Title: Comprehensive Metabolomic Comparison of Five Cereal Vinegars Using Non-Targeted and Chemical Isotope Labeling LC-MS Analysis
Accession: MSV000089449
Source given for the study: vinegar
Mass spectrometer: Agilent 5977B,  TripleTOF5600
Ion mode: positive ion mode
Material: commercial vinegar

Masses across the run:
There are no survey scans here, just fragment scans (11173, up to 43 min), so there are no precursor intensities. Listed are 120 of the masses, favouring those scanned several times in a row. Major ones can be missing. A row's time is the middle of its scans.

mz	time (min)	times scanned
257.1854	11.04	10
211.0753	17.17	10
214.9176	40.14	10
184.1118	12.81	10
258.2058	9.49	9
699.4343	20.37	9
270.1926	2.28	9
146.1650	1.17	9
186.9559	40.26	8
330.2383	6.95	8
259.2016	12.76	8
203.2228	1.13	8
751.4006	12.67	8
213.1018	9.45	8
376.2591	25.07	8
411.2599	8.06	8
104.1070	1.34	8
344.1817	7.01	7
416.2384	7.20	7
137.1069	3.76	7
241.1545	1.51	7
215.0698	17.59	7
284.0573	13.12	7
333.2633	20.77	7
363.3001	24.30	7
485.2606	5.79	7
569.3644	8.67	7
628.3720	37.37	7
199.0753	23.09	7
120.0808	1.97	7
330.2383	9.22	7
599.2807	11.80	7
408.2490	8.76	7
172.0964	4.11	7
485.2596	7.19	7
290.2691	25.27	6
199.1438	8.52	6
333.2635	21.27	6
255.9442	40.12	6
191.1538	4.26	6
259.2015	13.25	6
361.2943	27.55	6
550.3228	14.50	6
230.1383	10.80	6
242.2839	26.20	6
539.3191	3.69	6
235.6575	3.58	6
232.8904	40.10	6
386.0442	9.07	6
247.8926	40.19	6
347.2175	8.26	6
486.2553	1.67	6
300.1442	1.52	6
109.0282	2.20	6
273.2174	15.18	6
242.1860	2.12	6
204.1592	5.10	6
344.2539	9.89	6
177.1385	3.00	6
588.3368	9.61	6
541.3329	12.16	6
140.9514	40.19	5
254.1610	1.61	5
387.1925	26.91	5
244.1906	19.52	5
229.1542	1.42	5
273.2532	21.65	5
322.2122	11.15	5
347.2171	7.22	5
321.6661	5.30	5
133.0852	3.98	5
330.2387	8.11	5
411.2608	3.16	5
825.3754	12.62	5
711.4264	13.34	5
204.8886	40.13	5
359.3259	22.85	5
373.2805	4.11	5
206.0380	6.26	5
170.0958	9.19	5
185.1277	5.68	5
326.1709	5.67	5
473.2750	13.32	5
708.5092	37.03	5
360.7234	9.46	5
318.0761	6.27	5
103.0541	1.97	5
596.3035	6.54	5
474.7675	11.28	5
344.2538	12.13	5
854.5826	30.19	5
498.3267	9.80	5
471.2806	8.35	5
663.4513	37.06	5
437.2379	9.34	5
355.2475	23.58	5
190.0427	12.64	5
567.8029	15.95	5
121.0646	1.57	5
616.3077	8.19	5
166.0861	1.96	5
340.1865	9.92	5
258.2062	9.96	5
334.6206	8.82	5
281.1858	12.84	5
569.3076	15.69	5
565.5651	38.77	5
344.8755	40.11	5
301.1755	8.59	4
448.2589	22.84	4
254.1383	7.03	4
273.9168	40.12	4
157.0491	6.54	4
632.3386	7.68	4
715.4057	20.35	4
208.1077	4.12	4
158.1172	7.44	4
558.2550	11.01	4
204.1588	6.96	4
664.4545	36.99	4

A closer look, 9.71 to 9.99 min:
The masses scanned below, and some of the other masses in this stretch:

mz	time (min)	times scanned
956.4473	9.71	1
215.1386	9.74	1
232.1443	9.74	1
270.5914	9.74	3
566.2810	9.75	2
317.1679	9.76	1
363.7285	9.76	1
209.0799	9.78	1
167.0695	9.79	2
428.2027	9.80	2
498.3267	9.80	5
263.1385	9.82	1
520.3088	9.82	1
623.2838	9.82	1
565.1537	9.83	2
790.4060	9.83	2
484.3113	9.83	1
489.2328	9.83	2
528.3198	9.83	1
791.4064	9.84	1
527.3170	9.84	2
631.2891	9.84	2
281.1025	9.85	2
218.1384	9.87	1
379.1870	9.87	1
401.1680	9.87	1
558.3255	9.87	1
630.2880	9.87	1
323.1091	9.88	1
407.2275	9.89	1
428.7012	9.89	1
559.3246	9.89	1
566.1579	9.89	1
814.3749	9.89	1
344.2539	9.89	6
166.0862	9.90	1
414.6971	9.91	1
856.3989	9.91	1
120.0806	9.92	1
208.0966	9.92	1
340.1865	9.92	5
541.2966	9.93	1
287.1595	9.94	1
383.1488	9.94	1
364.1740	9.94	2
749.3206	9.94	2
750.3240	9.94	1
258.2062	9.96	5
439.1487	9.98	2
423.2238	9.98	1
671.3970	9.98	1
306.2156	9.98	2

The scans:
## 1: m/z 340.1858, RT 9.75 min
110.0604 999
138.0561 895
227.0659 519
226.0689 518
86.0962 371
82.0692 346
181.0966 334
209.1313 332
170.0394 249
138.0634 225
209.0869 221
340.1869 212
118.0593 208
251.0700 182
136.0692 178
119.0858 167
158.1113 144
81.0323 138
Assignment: Tentative composition C16H26N3O5+. (p = 0.57).
Peaks: 81.0323 C3H3N3+• | 86.0962 C5H12N+ | 110.0604 C6H8NO+ | 119.0858 C9H11+ | 138.0561 C7H8NO2+ | 181.0966 C9H13N2O2+ | 227.0659 C9H11N2O5+ | 340.1869 C16H26N3O5+ precursor

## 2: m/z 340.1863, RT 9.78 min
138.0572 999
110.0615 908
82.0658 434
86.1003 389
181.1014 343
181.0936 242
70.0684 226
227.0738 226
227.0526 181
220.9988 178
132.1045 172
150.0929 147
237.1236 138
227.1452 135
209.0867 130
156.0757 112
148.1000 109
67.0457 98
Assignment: The ion is C16H26N3O5+. A better scan would help confirm this. Much of the strong signal is not assigned to this ion.

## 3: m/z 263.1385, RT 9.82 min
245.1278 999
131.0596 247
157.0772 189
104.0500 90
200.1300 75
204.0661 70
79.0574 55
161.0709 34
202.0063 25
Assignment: Tentative composition C14H19N2O3+. May be an in-source fragment. (p = 0.78).
Peaks: 104.0500 C7H6N+ | 131.0596 C8H7N2+ | 157.0772 C10H9N2+ | 204.0661 C11H10NO3+ (C3H9N lost) | 245.1278 C14H17N2O2+ (H2O lost)

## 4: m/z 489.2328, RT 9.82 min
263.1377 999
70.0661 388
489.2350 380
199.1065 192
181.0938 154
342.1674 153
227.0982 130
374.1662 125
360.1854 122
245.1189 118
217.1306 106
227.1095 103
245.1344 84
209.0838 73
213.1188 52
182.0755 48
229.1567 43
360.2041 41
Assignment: Ion C24H33N4O7+, likely [M+H]+ of C24H32N4O7; structure open. (p = 0.94).
Peaks: 70.0661 C4H8N+ | 181.0938 C4H13N4O4+ | 213.1188 C5H17N4O5+ | 217.1306 C8H17N4O3+ | 227.0982 C5H15N4O6+ | 245.1189 C15H17O3+ | 245.1344 C19H17+ | 263.1377 C14H19N2O3+ | 342.1674 C15H24N3O6+ | 360.1854 C23H24N2O2+• | 489.2350 C24H33N4O7+ precursor

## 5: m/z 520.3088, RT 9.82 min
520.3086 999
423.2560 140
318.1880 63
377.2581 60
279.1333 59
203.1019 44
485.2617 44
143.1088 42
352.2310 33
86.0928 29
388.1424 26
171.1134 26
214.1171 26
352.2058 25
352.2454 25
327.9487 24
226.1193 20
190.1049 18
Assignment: Ion C24H43N5NaO6+, likely [M+Na]+ of C24H43N5O6; structure open. This ion alone may not settle the call. (p = 0.93).
Peaks: 214.1171 C7H17N3NaO3+ | 352.2310 C15H31N5NaO3+ | 423.2560 C19H36N4NaO5+ (C5H7NO lost) | 520.3086 C24H43N5NaO6+ precursor

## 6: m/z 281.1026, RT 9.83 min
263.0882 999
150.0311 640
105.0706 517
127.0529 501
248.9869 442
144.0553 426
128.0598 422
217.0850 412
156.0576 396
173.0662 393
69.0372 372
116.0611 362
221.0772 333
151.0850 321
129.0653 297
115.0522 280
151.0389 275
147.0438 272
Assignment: Mass differences fit C6H8O6 to 105.0706. Fragments with one fitting formula: 144.0553 C8H6N3+, 105.0706 C8H9+.

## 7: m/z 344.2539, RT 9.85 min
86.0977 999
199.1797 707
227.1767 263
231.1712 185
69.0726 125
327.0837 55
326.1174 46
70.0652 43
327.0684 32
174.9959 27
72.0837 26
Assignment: Ion C17H34N3O4+, likely [M+H]+ of C17H33N3O4; structure open. (p = 0.99).
Peaks: 70.0652 C4H8N+ | 86.0977 C5H12N+ | 199.1797 C11H23N2O+ | 227.1767 C12H23N2O2+ | 231.1712 C11H23N2O3+
Possible structures for C17H33N3O4 [M+H]+ (probability): Ile-Ile-Val, CCC(C)C(N)C(=O)NC(C(=O)NC(C(=O)O)C(C)C)C(C)CC (0.18) | Leu-Ile-Val, CCC(C)C(NC(=O)C(N)CC(C)C)C(=O)NC(C(=O)O)C(C)C (0.07) | Ile-Leu-Val, CCC(C)C(N)C(=O)NC(CC(C)C)C(=O)NC(C(=O)O)C(C)C (0.07) | Leu-Leu-Val, CC(C)CC(N)C(=O)NC(CC(C)C)C(=O)NC(C(=O)O)C(C)C (0.05) | not listed (0.63)

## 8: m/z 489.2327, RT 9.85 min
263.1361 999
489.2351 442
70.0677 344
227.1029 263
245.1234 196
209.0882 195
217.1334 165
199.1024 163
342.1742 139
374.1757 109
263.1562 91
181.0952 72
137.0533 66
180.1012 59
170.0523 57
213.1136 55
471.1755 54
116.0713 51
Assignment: Ion C24H33N4O7+, likely [M+H]+ of C24H32N4O7; structure open. (p = 0.93).
Peaks: 116.0713 C5H10NO2+ | 180.1012 C10H14NO2+ | 209.0882 C5H13N4O5+ | 217.1334 C13H17N2O+ | 227.1029 C10H15N2O4+ | 245.1234 C9H17N4O4+ | 263.1361 C9H19N4O5+ | 263.1562 C18H19N2+ | 342.1742 C23H22N2O+• | 374.1757 C22H22N4O2+• | 489.2351 C24H33N4O7+ precursor

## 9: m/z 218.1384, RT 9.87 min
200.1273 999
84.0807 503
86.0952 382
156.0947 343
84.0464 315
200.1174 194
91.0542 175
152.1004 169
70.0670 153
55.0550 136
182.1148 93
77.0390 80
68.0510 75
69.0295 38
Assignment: The ion is C10H20NO4+. (p = 0.98).
Peaks: 55.0550 C4H7+ | 77.0390 C6H5+ | 84.0807 C5H10N+ | 91.0542 C7H7+ | 200.1273 C10H18NO3+ (H2O lost)

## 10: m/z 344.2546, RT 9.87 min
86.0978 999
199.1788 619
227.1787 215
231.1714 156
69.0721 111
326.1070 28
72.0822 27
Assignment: Tentative composition C17H34N3O4+. The call may need more than this one scan.

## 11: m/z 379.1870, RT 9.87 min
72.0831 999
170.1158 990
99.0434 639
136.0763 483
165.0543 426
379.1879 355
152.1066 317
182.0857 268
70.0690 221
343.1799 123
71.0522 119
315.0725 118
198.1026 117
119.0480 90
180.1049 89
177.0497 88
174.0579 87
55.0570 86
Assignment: Ion C19H27N2O6+, likely [M+H]+ of C19H26N2O6; structure open.

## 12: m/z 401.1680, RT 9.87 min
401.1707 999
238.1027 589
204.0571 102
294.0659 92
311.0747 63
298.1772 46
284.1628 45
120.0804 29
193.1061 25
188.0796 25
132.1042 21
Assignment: Appears at about the same time as scan 11, and the two masses fit one molecule, C19H26N2O6, as [M+H]+ there and [M+Na]+ here. The ion is then C19H26N2NaO6+.

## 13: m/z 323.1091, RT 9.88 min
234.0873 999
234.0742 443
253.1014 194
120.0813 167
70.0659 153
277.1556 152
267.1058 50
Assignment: Fragments with one fitting formula: 120.0813 C8H10N+, 70.0659 C4H8N+.

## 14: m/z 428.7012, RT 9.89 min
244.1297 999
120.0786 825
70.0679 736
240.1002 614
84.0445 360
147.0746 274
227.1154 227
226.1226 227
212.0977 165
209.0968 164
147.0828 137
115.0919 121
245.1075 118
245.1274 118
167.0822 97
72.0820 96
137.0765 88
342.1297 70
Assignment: Fragments with one fitting formula: 84.0445 C4H6NO+, 72.0820 C4H10N+.

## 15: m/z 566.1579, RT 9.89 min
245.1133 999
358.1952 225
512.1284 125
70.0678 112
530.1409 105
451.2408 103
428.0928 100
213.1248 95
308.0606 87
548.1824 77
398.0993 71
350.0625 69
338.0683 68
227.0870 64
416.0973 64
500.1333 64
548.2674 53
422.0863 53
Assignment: Mass differences fit 2 H2O to 530.1409, 3 H2O to 512.1284.

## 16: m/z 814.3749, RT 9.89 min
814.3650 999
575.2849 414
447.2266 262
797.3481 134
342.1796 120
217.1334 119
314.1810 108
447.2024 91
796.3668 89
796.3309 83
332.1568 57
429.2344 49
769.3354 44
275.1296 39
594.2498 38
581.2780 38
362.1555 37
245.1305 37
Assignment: Mass differences fit NH3 to 797.3481, H2O to 796.3668.

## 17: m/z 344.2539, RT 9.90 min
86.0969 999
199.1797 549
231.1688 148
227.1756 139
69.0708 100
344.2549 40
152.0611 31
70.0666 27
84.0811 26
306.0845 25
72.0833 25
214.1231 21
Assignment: Ion C17H34N3O4+, likely [M+H]+ of C17H33N3O4; structure open. (p = 0.99).
Peaks: 69.0708 C5H9+ | 86.0969 C5H12N+ | 199.1797 C11H23N2O+ | 227.1756 C12H23N2O2+ | 344.2549 C17H34N3O4+ precursor
Possible structures for C17H33N3O4 [M+H]+ (probability): Ile-Ile-Val, CCC(C)C(N)C(=O)NC(C(=O)NC(C(=O)O)C(C)C)C(C)CC (0.18) | Leu-Ile-Val, CCC(C)C(NC(=O)C(N)CC(C)C)C(=O)NC(C(=O)O)C(C)C (0.07) | Ile-Leu-Val, CCC(C)C(N)C(=O)NC(CC(C)C)C(=O)NC(C(=O)O)C(C)C (0.07) | Leu-Leu-Val, CC(C)CC(N)C(=O)NC(CC(C)C)C(=O)NC(C(=O)O)C(C)C (0.05) | not listed (0.63)

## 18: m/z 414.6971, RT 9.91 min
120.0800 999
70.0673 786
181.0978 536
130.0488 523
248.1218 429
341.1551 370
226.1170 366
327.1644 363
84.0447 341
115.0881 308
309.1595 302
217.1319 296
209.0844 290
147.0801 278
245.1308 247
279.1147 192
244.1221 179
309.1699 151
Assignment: Fragments with one fitting formula: 84.0447 C4H6NO+.

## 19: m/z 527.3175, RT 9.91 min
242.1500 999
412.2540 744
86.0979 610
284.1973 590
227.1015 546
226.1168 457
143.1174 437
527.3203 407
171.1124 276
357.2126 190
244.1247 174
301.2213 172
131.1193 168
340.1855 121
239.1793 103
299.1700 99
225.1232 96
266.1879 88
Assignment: Ion C24H43N6O7+, likely [M+H]+ of C24H42N6O7; structure open. (p = 1.00).
Peaks: 143.1174 C7H15N2O+ | 171.1124 C8H15N2O2+ | 225.1232 C11H17N2O3+ | 239.1793 C18H23+ | 242.1500 C11H20N3O3+ | 244.1247 C5H18N5O6+ | 284.1973 C14H26N3O3+ | 299.1700 C13H23N4O4+ | 357.2126 C16H29N4O5+ | 412.2540 C19H34N5O5+ | 527.3203 C24H43N6O7+ precursor

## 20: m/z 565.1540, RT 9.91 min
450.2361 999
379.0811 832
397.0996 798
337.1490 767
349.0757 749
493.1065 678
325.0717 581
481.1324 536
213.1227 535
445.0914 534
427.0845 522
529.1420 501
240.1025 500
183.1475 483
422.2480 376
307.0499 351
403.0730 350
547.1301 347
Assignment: The ion is C26H29O14+. A better scan would help confirm this.

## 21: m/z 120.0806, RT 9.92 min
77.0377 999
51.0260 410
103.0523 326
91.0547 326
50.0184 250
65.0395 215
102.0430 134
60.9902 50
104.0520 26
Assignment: The ion is C8H10N+. May be an in-source fragment. (p = 0.95).
Peaks: 65.0395 C5H5+ (C3H5N lost) | 77.0377 C6H5+ (C2H5N lost) | 91.0547 C7H7+ (CH3N lost)

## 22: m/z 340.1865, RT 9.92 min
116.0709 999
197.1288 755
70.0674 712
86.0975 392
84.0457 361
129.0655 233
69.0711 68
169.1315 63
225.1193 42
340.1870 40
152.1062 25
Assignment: Tentatively CCC(C)C(NC(=O)C1CCC(=O)N1)C(=O)N1CCCC1C(=O)O or a related isomer (C16H25N3O5, [M+H]+). (p = 0.52).
Peaks: 69.0711 C5H9+ | 84.0457 C4H6NO+ | 86.0975 C5H12N+ | 116.0709 C5H10NO2+ | 129.0655 C5H9N2O2+ | 197.1288 C10H17N2O2+ | 340.1870 C16H26N3O5+ precursor
Possible structures for C16H25N3O5 [M+H]+ (probability): CCC(C)C(NC(=O)C1CCC(=O)N1)C(=O)N1CCCC1C(=O)O (0.43) | CC(C)CC(NC(=O)C1CCC(=O)N1)C(=O)N1CCCC1C(=O)O (0.11) | not listed (0.46)

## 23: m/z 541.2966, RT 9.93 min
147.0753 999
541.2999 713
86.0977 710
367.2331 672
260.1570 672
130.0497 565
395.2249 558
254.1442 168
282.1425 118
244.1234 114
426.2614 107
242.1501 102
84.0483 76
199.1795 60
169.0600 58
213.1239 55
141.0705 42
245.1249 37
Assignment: The ion is C24H41N6O8+. (p = 0.98). Class: Polypeptides.
Peaks: 86.0977 C5H12N+ | 130.0497 C5H8NO3+ | 141.0705 C11H9+ | 213.1239 C10H17N2O3+ | 242.1501 C11H20N3O3+ | 244.1234 C19H16+• | 260.1570 C20H20+• | 395.2249 C14H31N6O7+ | 426.2614 C21H36N3O6+ | 541.2999 C24H41N6O8+ precursor

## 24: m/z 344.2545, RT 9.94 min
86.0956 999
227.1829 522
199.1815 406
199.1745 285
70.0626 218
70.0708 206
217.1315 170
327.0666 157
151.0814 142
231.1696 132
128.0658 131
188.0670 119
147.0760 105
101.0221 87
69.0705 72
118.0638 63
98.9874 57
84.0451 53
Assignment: Ion C17H34N3O4+, likely [M+H]+ of C17H33N3O4; structure open. A better scan would help confirm this. (p = 0.92).
Peaks: 69.0705 C5H9+ | 84.0451 C4H6NO+ | 86.0956 C5H12N+ | 147.0760 C5H11N2O3+ | 188.0670 C6H10N3O4+ | 199.1815 C11H23N2O+ | 231.1696 C11H23N2O3+
Possible structures for C17H33N3O4 [M+H]+ (probability): Ile-Ile-Val, CCC(C)C(N)C(=O)NC(C(=O)NC(C(=O)O)C(C)C)C(C)CC (0.16) | Leu-Ile-Val, CCC(C)C(NC(=O)C(N)CC(C)C)C(=O)NC(C(=O)O)C(C)C (0.07) | Ile-Leu-Val, CCC(C)C(N)C(=O)NC(CC(C)C)C(=O)NC(C(=O)O)C(C)C (0.06) | Leu-Leu-Val, CC(C)CC(N)C(=O)NC(CC(C)C)C(=O)NC(C(=O)O)C(C)C (0.05) | not listed (0.66)

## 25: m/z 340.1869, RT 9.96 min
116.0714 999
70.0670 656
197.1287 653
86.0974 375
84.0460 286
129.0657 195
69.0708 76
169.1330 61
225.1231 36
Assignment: Tentatively CCC(C)C(NC(=O)C1CCC(=O)N1)C(=O)N1CCCC1C(=O)O or a related isomer (C16H25N3O5, [M+H]+). (p = 0.52).
Peaks: 69.0708 C5H9+ | 86.0974 C5H12N+ | 116.0714 C5H10NO2+ | 129.0657 C5H9N2O2+ | 169.1330 C9H17N2O+ | 197.1287 C10H17N2O2+
Possible structures for C16H25N3O5 [M+H]+ (probability): CCC(C)C(NC(=O)C1CCC(=O)N1)C(=O)N1CCCC1C(=O)O (0.43) | CC(C)CC(NC(=O)C1CCC(=O)N1)C(=O)N1CCCC1C(=O)O (0.11) | not listed (0.46)

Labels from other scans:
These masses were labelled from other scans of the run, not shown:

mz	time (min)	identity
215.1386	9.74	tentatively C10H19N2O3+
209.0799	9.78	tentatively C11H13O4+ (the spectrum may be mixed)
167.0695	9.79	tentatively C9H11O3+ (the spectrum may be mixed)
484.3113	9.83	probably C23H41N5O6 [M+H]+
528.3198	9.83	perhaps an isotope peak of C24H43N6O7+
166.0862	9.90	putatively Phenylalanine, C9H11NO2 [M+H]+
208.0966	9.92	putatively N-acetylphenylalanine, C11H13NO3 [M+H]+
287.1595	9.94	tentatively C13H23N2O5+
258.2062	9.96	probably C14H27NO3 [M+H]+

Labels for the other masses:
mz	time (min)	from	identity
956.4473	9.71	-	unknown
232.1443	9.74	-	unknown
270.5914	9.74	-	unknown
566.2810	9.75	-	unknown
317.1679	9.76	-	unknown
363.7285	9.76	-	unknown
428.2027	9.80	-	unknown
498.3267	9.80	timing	probably [M+H]+ of the molecule that gives 520.3088 (C24H43N5O6)
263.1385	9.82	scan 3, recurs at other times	tentatively C14H19N2O3+ (perhaps background, or a peak's tail)
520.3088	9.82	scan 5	probably C24H43N5O6 [M+Na]+
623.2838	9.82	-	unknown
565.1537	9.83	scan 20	probably C26H29O14+
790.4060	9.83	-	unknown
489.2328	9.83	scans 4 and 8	probably C24H32N4O7 [M+H]+
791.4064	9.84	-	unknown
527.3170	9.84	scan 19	probably C24H42N6O7 [M+H]+
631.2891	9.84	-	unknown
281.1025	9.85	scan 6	unknown
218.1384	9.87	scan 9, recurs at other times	C10H20NO4+ (perhaps background, or a peak's tail)
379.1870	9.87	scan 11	probably C19H26N2O6 [M+H]+
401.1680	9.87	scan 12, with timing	probably [M+Na]+ of the molecule that gives 379.1870 (C19H26N2O6)
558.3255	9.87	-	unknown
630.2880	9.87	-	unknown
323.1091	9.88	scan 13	unknown
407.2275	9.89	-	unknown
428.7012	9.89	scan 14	unknown
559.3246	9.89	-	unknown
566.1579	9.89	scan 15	unknown
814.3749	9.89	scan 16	unknown
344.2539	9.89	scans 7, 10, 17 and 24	probably C17H33N3O4 [M+H]+
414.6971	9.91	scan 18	unknown
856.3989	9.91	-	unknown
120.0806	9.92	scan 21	probably C8H10N+
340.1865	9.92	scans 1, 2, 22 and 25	tentatively CCC(C)C(NC(=O)C1CCC(=O)N1)C(=O)N1CCCC1C(=O)O or an isomer, C16H25N3O5 [M+H]+
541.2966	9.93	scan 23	C24H41N6O8+
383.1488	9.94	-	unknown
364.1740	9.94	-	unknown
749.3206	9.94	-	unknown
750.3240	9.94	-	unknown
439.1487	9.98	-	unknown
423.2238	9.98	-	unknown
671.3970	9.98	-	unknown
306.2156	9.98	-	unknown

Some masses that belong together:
- At 9.82 min, 2 masses probably come from one molecule, C24H43N5O6: 520.3088 [M+Na]+ and 498.3267 [M+H]+.
- At 9.87 min, 2 masses probably come from one molecule, C19H26N2O6: 379.1870 [M+H]+ and 401.1680 [M+Na]+.